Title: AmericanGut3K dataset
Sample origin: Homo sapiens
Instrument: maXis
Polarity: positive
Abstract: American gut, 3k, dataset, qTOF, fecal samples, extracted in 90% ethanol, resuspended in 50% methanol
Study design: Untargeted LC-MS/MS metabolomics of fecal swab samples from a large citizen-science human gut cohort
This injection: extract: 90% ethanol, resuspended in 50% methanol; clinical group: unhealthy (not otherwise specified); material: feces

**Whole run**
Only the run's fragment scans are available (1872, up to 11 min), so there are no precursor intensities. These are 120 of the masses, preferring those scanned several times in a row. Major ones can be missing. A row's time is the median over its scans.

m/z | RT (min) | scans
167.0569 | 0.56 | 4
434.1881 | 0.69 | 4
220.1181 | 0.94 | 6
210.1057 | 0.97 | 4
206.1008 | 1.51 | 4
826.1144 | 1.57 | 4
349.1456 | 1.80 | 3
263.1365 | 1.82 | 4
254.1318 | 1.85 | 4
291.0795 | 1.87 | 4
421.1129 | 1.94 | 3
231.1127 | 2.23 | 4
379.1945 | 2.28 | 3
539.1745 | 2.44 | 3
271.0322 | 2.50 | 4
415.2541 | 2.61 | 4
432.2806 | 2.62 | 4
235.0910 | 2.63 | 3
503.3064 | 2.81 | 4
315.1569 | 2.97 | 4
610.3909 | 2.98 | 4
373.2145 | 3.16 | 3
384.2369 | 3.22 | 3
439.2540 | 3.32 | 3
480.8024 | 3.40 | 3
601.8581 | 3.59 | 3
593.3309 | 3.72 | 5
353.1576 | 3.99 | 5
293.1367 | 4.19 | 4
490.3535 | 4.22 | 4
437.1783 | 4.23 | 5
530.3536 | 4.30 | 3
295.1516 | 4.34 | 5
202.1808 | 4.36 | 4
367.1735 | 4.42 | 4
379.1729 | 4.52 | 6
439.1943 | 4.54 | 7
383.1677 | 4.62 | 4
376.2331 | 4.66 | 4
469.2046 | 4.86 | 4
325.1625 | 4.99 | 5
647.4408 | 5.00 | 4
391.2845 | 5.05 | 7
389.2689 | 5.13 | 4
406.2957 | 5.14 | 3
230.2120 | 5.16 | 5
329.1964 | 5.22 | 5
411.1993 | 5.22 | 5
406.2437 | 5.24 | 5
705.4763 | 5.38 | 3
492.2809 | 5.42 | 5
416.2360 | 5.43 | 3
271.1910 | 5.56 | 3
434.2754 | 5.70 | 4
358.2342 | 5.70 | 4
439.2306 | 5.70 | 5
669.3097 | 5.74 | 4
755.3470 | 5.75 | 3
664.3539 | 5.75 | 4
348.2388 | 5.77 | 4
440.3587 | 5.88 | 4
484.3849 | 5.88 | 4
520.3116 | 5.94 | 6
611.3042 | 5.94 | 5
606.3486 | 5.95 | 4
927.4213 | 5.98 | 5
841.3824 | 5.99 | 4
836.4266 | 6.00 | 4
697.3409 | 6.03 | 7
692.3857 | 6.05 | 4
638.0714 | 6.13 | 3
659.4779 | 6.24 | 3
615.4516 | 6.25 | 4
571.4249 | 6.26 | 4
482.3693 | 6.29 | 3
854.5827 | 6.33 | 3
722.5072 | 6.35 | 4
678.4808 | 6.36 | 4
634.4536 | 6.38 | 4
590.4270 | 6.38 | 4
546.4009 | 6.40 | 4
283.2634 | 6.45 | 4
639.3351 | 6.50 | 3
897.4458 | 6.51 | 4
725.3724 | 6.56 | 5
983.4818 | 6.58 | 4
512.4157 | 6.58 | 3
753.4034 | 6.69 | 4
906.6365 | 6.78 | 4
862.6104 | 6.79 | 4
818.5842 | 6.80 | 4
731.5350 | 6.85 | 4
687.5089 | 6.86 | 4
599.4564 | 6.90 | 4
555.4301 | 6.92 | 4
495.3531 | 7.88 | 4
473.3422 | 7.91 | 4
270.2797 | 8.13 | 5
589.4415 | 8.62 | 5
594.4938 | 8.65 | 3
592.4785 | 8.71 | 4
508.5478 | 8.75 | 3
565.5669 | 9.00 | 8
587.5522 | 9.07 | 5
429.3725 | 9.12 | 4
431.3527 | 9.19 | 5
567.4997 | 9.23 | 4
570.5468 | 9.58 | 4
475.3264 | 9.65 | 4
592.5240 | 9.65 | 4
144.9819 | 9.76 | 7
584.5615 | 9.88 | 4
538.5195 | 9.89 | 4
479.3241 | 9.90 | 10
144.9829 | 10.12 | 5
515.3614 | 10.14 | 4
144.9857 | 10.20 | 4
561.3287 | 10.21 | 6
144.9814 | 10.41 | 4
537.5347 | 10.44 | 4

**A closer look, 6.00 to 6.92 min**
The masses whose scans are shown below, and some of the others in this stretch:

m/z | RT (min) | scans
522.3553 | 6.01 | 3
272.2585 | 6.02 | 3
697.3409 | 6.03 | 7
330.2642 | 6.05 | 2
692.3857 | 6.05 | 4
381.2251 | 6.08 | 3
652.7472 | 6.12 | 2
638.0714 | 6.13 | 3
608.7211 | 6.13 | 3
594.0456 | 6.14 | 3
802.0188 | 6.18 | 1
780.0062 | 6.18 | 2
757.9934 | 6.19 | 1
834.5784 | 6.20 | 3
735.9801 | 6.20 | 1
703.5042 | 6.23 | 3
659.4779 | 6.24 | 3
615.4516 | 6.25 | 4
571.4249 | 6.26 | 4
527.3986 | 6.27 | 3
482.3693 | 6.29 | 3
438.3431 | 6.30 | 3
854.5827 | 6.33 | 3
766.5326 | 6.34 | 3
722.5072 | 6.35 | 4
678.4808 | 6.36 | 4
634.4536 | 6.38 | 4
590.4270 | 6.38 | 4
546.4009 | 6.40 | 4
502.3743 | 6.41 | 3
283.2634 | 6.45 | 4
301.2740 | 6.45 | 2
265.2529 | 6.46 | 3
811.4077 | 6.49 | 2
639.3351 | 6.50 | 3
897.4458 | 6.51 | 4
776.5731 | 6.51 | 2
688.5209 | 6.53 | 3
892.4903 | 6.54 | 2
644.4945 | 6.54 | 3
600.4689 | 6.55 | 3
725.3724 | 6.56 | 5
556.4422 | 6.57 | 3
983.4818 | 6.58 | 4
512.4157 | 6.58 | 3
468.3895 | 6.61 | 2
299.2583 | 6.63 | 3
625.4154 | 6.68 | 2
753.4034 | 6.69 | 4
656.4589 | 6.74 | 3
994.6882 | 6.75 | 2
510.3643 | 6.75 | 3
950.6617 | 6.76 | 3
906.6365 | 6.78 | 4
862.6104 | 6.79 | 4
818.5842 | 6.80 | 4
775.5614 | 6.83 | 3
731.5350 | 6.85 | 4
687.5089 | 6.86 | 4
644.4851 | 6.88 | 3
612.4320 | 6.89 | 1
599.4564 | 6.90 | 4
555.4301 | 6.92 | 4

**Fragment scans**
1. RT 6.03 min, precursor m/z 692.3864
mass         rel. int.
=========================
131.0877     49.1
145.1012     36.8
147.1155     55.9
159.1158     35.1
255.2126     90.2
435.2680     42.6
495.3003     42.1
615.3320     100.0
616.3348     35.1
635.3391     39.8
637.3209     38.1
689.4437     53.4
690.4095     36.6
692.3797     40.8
Tentative composition C33H58NO14+. This scan alone may not settle the call.

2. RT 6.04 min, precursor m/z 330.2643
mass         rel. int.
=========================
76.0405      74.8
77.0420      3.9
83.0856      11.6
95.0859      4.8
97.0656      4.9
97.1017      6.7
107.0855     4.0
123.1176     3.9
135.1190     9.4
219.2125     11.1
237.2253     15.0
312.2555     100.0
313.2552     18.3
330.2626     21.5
Composition C18H36NO4+; not identified further. This scan alone may not settle the call.

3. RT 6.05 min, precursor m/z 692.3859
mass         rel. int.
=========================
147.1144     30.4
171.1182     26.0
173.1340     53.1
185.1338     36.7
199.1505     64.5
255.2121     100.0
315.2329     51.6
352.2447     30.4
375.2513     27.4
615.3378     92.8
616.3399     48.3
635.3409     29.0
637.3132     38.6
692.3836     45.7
Tentative composition C33H58NO14+. This scan alone may not settle the call.

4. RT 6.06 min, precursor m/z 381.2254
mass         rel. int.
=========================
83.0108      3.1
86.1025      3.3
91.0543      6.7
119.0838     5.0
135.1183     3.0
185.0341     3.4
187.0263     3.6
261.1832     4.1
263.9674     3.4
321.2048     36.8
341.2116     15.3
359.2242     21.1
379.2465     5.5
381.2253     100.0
Tentative composition C19H34NaO6+. This scan alone may not settle the call.
Annotated peaks:
  381.2253 C19H34NaO6+ precursor
  91.0543 C7H7+
  83.0108 C2H4NaO2+

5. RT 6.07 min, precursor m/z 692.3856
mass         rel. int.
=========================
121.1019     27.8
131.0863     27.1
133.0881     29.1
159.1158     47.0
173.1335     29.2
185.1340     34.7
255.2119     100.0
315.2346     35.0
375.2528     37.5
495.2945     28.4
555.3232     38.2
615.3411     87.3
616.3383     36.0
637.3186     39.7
Tentative composition C33H58NO14+. This scan alone may not settle the call.

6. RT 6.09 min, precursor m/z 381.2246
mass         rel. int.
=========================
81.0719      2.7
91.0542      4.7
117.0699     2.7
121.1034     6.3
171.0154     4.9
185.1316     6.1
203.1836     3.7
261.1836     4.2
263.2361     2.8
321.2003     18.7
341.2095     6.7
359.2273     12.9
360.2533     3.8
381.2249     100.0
Tentative composition C19H34NaO6+.

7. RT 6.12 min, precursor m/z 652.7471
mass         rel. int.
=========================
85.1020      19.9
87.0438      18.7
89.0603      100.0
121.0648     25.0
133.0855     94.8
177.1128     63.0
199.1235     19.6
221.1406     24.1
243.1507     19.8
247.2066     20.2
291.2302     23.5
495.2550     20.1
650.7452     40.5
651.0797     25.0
Small ions: 121.0648 C8H9O+, 89.0603 C4H9O2+, 87.0438 C4H7O2+, 85.1020 C6H13+. Commonly read as 89.0603 (polyethylene glycol unit), though other structures fit. Formula: undetermined. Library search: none.

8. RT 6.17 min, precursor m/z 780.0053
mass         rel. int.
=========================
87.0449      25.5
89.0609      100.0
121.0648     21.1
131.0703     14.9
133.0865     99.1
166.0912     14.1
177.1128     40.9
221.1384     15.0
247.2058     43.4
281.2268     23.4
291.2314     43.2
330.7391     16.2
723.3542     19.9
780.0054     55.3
Small ions: 131.0703 C6H11O3+, 121.0648 C8H9O+, 87.0449 C4H7O2+. Formula: undetermined. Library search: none.

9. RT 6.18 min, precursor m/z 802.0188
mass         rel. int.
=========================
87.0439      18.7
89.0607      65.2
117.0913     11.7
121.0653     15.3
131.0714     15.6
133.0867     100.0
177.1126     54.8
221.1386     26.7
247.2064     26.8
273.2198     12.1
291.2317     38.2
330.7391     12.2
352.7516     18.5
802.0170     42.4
Small ions: 121.0653 C8H9O+, 117.0913 C6H13O2+, 87.0439 C4H7O2+. Formula: undetermined. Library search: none.

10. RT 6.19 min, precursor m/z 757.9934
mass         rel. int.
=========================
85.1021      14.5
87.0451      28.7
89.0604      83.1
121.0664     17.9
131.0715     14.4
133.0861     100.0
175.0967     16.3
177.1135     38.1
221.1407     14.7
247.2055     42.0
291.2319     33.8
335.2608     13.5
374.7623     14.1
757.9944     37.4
Small ions: 89.0604 C4H9O2+. Commonly read as 89.0604 (polyethylene glycol unit), though other structures fit. Formula: undetermined. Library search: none.

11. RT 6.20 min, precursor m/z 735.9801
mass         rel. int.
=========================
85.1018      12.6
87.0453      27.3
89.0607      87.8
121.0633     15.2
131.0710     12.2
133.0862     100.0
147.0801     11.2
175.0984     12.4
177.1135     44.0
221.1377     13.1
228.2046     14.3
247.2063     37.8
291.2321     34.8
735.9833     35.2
Small ions: 131.0710 C6H11O3+, 85.1018 C6H13+. Formula: undetermined. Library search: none.

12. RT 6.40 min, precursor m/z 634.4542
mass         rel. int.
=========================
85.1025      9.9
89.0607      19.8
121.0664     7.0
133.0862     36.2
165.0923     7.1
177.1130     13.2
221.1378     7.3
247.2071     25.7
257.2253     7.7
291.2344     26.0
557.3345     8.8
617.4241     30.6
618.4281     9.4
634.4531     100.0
Tentatively Nonoxynol-9, CCCCCCCCCc1ccc(OCCOCCOCCOCCOCCOCCOCCOCCOCCO)cc1 (C33H60O10, [M+NH4]+).

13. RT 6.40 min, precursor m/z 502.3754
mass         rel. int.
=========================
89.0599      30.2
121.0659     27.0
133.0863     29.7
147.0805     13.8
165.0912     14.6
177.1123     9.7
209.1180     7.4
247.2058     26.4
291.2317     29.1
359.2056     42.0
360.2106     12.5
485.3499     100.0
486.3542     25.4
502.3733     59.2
C27H52NO7+; most likely C27H48O7 as [M+NH4]+. No structure assigned.

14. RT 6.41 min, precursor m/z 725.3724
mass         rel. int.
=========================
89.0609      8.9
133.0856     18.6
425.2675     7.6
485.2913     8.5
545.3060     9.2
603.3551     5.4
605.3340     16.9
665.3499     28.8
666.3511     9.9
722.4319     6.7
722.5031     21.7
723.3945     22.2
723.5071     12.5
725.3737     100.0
Tentative composition C35H58NaO14+. This scan alone may not settle the call.
Annotated peaks:
  725.3737 C35H58NaO14+ precursor
  665.3499 C33H54NaO12+ (loss of C2H4O2)
  605.3340 C33H49O10+
  545.3060 C29H46NaO8+ (loss of C6H12O6)
  425.2675 C25H38NaO4+

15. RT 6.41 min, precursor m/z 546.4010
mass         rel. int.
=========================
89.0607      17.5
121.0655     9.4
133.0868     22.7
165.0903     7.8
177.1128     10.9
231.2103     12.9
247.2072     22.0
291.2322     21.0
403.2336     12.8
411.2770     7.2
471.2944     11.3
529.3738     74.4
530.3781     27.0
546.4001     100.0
C29H56NO8+; most likely C29H52O8 as [M+NH4]+. No structure assigned.
Structure candidates for C29H52O8 [M+NH4]+, most likely first:
  CCCCCCC(C)(C)c1ccc(OCCOCCOCCOCCOCCOCCOCCO)cc1: 0.21
  CCCCCCCCCc1ccc(OCCOCCOCCOCCOCCOCCOCCO)cc1: 0.12
  none of these: 0.67
Annotated peaks:
  546.4001 C29H56NO8+ precursor
  529.3738 C29H53O8+ (loss of NH3)
  403.2336 C20H35O8+ (loss of C9H21N)
  291.2322 C19H31O2+
  231.2103 C17H27+
  165.0903 C10H13O2+
  121.0655 C8H9O+

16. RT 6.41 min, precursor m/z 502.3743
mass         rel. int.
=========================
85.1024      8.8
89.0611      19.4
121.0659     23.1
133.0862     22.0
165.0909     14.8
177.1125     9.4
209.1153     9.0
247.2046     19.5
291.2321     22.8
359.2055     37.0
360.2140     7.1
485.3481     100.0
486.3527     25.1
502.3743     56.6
C27H52NO7+; most likely C27H48O7 as [M+NH4]+. No structure assigned.
Structure candidates for C27H48O7 [M+NH4]+, most likely first:
  CCCCCCC(C)(C)c1ccc(OCCOCCOCCOCCOCCOCCO)cc1: 0.50
  none of these: 0.50
Annotated peaks:
  502.3743 C27H52NO7+ precursor
  485.3481 C27H49O7+ (loss of NH3)
  359.2055 C18H31O7+ (loss of C9H21N)
  247.2046 C17H27O+
  165.0909 C10H13O2+

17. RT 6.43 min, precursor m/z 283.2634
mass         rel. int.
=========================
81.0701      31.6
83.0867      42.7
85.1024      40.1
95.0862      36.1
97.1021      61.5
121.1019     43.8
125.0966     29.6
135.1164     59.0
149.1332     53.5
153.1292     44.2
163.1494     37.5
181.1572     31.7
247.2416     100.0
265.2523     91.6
Composition C18H35O2+; not identified further. This scan alone may not settle the call.
Annotated peaks:
  265.2523 C18H33O+ (loss of H2O)
  247.2416 C18H31+ (loss of 2 H2O)
  181.1572 C12H21O+ (loss of C6H14O)
  149.1332 C11H17+
  135.1164 C10H15+
  125.0966 C8H13O+ (loss of C10H22O)
  121.1019 C9H13+
  95.0862 C7H11+ (loss of C11H24O2)
  81.0701 C6H9+

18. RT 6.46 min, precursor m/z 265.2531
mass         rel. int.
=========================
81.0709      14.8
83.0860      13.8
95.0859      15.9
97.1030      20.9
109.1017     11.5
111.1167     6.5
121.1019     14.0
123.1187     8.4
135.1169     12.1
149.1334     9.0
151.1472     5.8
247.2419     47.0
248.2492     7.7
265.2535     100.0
C18H33O+; most likely C18H34O2 as [M+H-H2O]+. No structure assigned. Likely class: Fatty Acyls.
Annotated peaks:
  265.2535 C18H33O+ precursor
  247.2419 C18H31+ (loss of H2O)
  151.1472 C11H19+ (loss of C7H14O)
  135.1169 C10H15+ (loss of C8H18O)
  121.1019 C9H13+ (loss of C9H20O)
  111.1167 C8H15+ (loss of C10H18O)
  109.1017 C8H13+ (loss of C10H20O)
  95.0859 C7H11+ (loss of C11H22O)
  83.0860 C6H11+ (loss of C12H22O)

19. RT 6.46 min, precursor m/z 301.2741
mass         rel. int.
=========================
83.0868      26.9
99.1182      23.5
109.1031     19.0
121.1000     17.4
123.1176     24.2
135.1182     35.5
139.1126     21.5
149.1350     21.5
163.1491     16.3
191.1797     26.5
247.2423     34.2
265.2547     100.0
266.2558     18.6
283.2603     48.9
Composition C18H37O3+; not identified further. This scan alone may not settle the call.

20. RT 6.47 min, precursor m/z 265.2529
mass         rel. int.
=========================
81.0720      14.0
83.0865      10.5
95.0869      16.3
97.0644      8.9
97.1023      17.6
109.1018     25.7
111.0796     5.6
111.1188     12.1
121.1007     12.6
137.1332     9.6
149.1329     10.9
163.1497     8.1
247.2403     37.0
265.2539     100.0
C18H33O+; most likely C18H34O2 as [M+H-H2O]+. No structure assigned. This scan alone may not settle the call.
Annotated peaks:
  265.2539 C18H33O+ precursor
  247.2403 C18H31+ (loss of H2O)
  149.1329 C11H17+ (loss of C7H16O)
  137.1332 C10H17+ (loss of C8H16O)
  121.1007 C9H13+ (loss of C9H20O)
  111.0796 C7H11O+ (loss of C11H22)
  109.1018 C8H13+ (loss of C10H20O)
  97.0644 C6H9O+ (loss of C12H24)

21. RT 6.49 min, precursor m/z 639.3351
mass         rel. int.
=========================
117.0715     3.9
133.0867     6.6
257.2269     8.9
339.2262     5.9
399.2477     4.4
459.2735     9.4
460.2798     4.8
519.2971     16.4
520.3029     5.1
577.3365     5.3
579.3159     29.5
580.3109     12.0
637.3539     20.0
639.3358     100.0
Tentative composition C31H52NaO12+. This scan alone may not settle the call.
Annotated peaks:
  639.3358 C31H52NaO12+ precursor
  577.3365 C30H50NaO9+ (loss of CH2O3)
  519.2971 C29H43O8+
  460.2798 C25H41NaO6+•
  459.2735 C25H40NaO6+ (loss of C6H12O6)
  399.2477 C23H36NaO4+
  257.2269 C19H29+

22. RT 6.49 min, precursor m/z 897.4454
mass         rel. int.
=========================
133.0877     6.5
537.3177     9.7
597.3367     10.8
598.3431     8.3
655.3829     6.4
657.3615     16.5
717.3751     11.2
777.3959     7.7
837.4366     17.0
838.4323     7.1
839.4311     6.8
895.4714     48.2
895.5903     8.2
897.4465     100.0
Tentative composition C43H70NaO18+. This scan alone may not settle the call.

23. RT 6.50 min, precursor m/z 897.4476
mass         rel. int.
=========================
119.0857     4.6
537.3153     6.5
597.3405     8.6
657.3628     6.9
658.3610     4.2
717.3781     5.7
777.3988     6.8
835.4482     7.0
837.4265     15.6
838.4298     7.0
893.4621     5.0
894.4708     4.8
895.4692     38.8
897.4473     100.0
Tentative composition C43H70NaO18+. This scan alone may not settle the call.
Annotated peaks:
  897.4473 C43H70NaO18+ precursor
  835.4482 C42H68NaO15+ (loss of CH2O3)
  777.3988 C39H62NaO14+ (loss of C4H8O4)
  717.3781 C37H58NaO12+ (loss of C6H12O6)
  597.3405 C33H50NaO8+
  537.3153 C31H46NaO6+
  119.0857 C9H11+

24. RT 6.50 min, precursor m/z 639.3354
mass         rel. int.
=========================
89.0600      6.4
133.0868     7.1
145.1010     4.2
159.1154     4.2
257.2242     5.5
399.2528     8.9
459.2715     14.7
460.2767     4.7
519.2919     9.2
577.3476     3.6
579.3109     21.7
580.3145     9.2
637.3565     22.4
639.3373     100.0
Tentative composition C31H52NaO12+. This scan alone may not settle the call.
Annotated peaks:
  639.3373 C31H52NaO12+ precursor
  579.3109 C29H48NaO10+ (loss of C2H4O2)
  459.2715 C25H40NaO6+ (loss of C6H12O6)
  145.1010 C11H13+
  89.0600 C4H9O2+

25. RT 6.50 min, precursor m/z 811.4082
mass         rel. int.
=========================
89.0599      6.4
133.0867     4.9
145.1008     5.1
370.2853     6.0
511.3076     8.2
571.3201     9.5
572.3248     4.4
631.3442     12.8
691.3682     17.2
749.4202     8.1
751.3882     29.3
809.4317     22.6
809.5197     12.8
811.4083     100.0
Tentative composition C39H64NaO16+.
Annotated peaks:
  811.4083 C39H64NaO16+ precursor
  631.3442 C33H52NaO10+ (loss of C6H12O6)
  571.3201 C31H48NaO8+
  511.3076 C24H47O11+
  145.1008 C11H13+
  89.0599 C4H9O2+

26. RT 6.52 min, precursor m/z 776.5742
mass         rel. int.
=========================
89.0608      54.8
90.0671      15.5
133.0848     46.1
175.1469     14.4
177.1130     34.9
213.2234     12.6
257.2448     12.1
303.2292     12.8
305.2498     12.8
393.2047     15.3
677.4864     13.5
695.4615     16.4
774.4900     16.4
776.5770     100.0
Tentative composition C38H82NO14+. This scan alone may not settle the call.

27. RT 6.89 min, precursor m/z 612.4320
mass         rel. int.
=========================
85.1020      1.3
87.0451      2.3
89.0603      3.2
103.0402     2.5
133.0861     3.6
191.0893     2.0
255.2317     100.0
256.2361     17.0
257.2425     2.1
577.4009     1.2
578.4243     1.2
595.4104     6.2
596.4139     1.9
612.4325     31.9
C30H62NO11+; most likely C30H58O11 as [M+NH4]+. No structure assigned.
Structure candidates for C30H58O11 [M+NH4]+, most likely first:
  CCCCCCCCCCCCCC(=O)OCCOCCOCCOCCOCCOCCOCCOCC(=O)O (in silico): 0.20
  none of these: 0.80
Annotated peaks:
  612.4325 C30H62NO11+ precursor
  255.2317 C16H31O2+

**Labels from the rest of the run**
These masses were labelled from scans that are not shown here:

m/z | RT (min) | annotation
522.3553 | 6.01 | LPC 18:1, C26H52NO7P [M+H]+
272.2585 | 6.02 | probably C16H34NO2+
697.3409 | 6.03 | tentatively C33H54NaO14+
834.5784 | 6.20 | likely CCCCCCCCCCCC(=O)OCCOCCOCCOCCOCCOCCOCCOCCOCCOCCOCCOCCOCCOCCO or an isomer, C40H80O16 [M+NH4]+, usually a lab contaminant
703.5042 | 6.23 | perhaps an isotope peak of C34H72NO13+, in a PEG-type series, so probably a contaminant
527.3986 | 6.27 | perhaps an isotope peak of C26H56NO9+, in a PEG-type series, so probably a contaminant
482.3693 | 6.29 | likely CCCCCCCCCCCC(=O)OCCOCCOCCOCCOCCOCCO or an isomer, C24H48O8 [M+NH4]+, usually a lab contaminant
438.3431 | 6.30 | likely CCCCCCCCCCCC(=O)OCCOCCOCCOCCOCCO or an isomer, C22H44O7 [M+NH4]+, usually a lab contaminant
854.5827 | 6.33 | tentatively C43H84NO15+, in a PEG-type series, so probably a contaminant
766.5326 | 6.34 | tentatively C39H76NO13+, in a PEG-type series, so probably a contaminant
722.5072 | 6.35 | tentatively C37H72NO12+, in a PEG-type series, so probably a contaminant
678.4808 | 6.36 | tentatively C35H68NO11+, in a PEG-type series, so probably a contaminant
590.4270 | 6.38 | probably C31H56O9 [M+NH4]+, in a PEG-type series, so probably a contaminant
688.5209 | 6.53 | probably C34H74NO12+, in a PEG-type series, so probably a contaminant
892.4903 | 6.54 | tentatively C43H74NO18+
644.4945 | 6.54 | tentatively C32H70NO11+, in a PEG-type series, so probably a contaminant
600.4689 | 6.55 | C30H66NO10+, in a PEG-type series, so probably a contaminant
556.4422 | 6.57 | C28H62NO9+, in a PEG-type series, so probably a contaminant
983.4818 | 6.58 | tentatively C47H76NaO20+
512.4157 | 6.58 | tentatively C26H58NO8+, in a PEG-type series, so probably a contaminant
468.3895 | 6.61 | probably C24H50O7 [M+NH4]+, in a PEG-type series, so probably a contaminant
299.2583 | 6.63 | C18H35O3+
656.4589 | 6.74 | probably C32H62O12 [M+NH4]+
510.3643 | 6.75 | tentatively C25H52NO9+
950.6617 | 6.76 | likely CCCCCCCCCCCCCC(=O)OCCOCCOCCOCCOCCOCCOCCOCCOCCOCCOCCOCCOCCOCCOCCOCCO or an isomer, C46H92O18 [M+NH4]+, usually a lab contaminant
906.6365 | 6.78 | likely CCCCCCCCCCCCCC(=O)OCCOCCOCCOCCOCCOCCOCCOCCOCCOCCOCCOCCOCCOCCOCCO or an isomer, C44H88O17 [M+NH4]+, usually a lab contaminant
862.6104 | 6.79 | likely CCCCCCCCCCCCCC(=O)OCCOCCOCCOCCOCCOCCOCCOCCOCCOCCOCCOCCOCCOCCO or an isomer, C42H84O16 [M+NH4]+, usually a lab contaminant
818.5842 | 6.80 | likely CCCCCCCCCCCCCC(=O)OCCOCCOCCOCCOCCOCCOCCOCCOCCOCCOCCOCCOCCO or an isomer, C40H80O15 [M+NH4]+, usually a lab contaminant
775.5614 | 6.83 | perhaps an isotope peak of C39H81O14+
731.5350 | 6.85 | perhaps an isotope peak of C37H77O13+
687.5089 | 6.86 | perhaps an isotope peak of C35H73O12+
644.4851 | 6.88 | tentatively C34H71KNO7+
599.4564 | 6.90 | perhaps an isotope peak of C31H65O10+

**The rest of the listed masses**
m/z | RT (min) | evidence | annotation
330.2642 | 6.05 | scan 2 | probably C18H36NO4+
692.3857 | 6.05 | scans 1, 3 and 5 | tentatively C33H58NO14+
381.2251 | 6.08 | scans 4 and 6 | tentatively C19H34NaO6+
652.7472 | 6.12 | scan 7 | not assigned
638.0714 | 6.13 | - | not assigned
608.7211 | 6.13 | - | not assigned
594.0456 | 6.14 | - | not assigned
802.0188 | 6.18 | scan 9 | not assigned
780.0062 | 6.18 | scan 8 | not assigned
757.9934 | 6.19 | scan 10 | not assigned
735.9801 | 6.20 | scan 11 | not assigned
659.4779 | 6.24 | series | probably a PEG-type polymer or detergent, in a series 44.026 Da apart in neutral mass
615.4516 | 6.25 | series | probably a PEG-type polymer or detergent, in a series 44.026 Da apart in neutral mass
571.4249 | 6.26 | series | probably a PEG-type polymer or detergent, in a series 44.026 Da apart in neutral mass
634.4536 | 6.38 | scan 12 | tentatively Nonoxynol-9, C33H60O10 [M+NH4]+, usually a lab contaminant
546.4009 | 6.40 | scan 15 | probably C29H52O8 [M+NH4]+, in a PEG-type series, so probably a contaminant
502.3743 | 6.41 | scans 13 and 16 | probably C27H48O7 [M+NH4]+, in a PEG-type series, so probably a contaminant
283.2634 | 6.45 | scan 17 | probably C18H35O2+
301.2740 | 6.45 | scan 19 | probably C18H37O3+
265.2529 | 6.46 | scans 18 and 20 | probably C18H34O2 [M+H-H2O]+
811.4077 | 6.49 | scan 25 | tentatively C39H64NaO16+
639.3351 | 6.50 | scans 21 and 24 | tentatively C31H52NaO12+
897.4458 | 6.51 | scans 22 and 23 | tentatively C43H70NaO18+
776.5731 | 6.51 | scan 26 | tentatively C38H82NO14+, in a PEG-type series, so probably a contaminant
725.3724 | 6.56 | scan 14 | tentatively C35H58NaO14+
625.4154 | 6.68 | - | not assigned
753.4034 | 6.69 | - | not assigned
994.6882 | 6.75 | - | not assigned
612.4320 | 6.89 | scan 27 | probably C30H58O11 [M+NH4]+
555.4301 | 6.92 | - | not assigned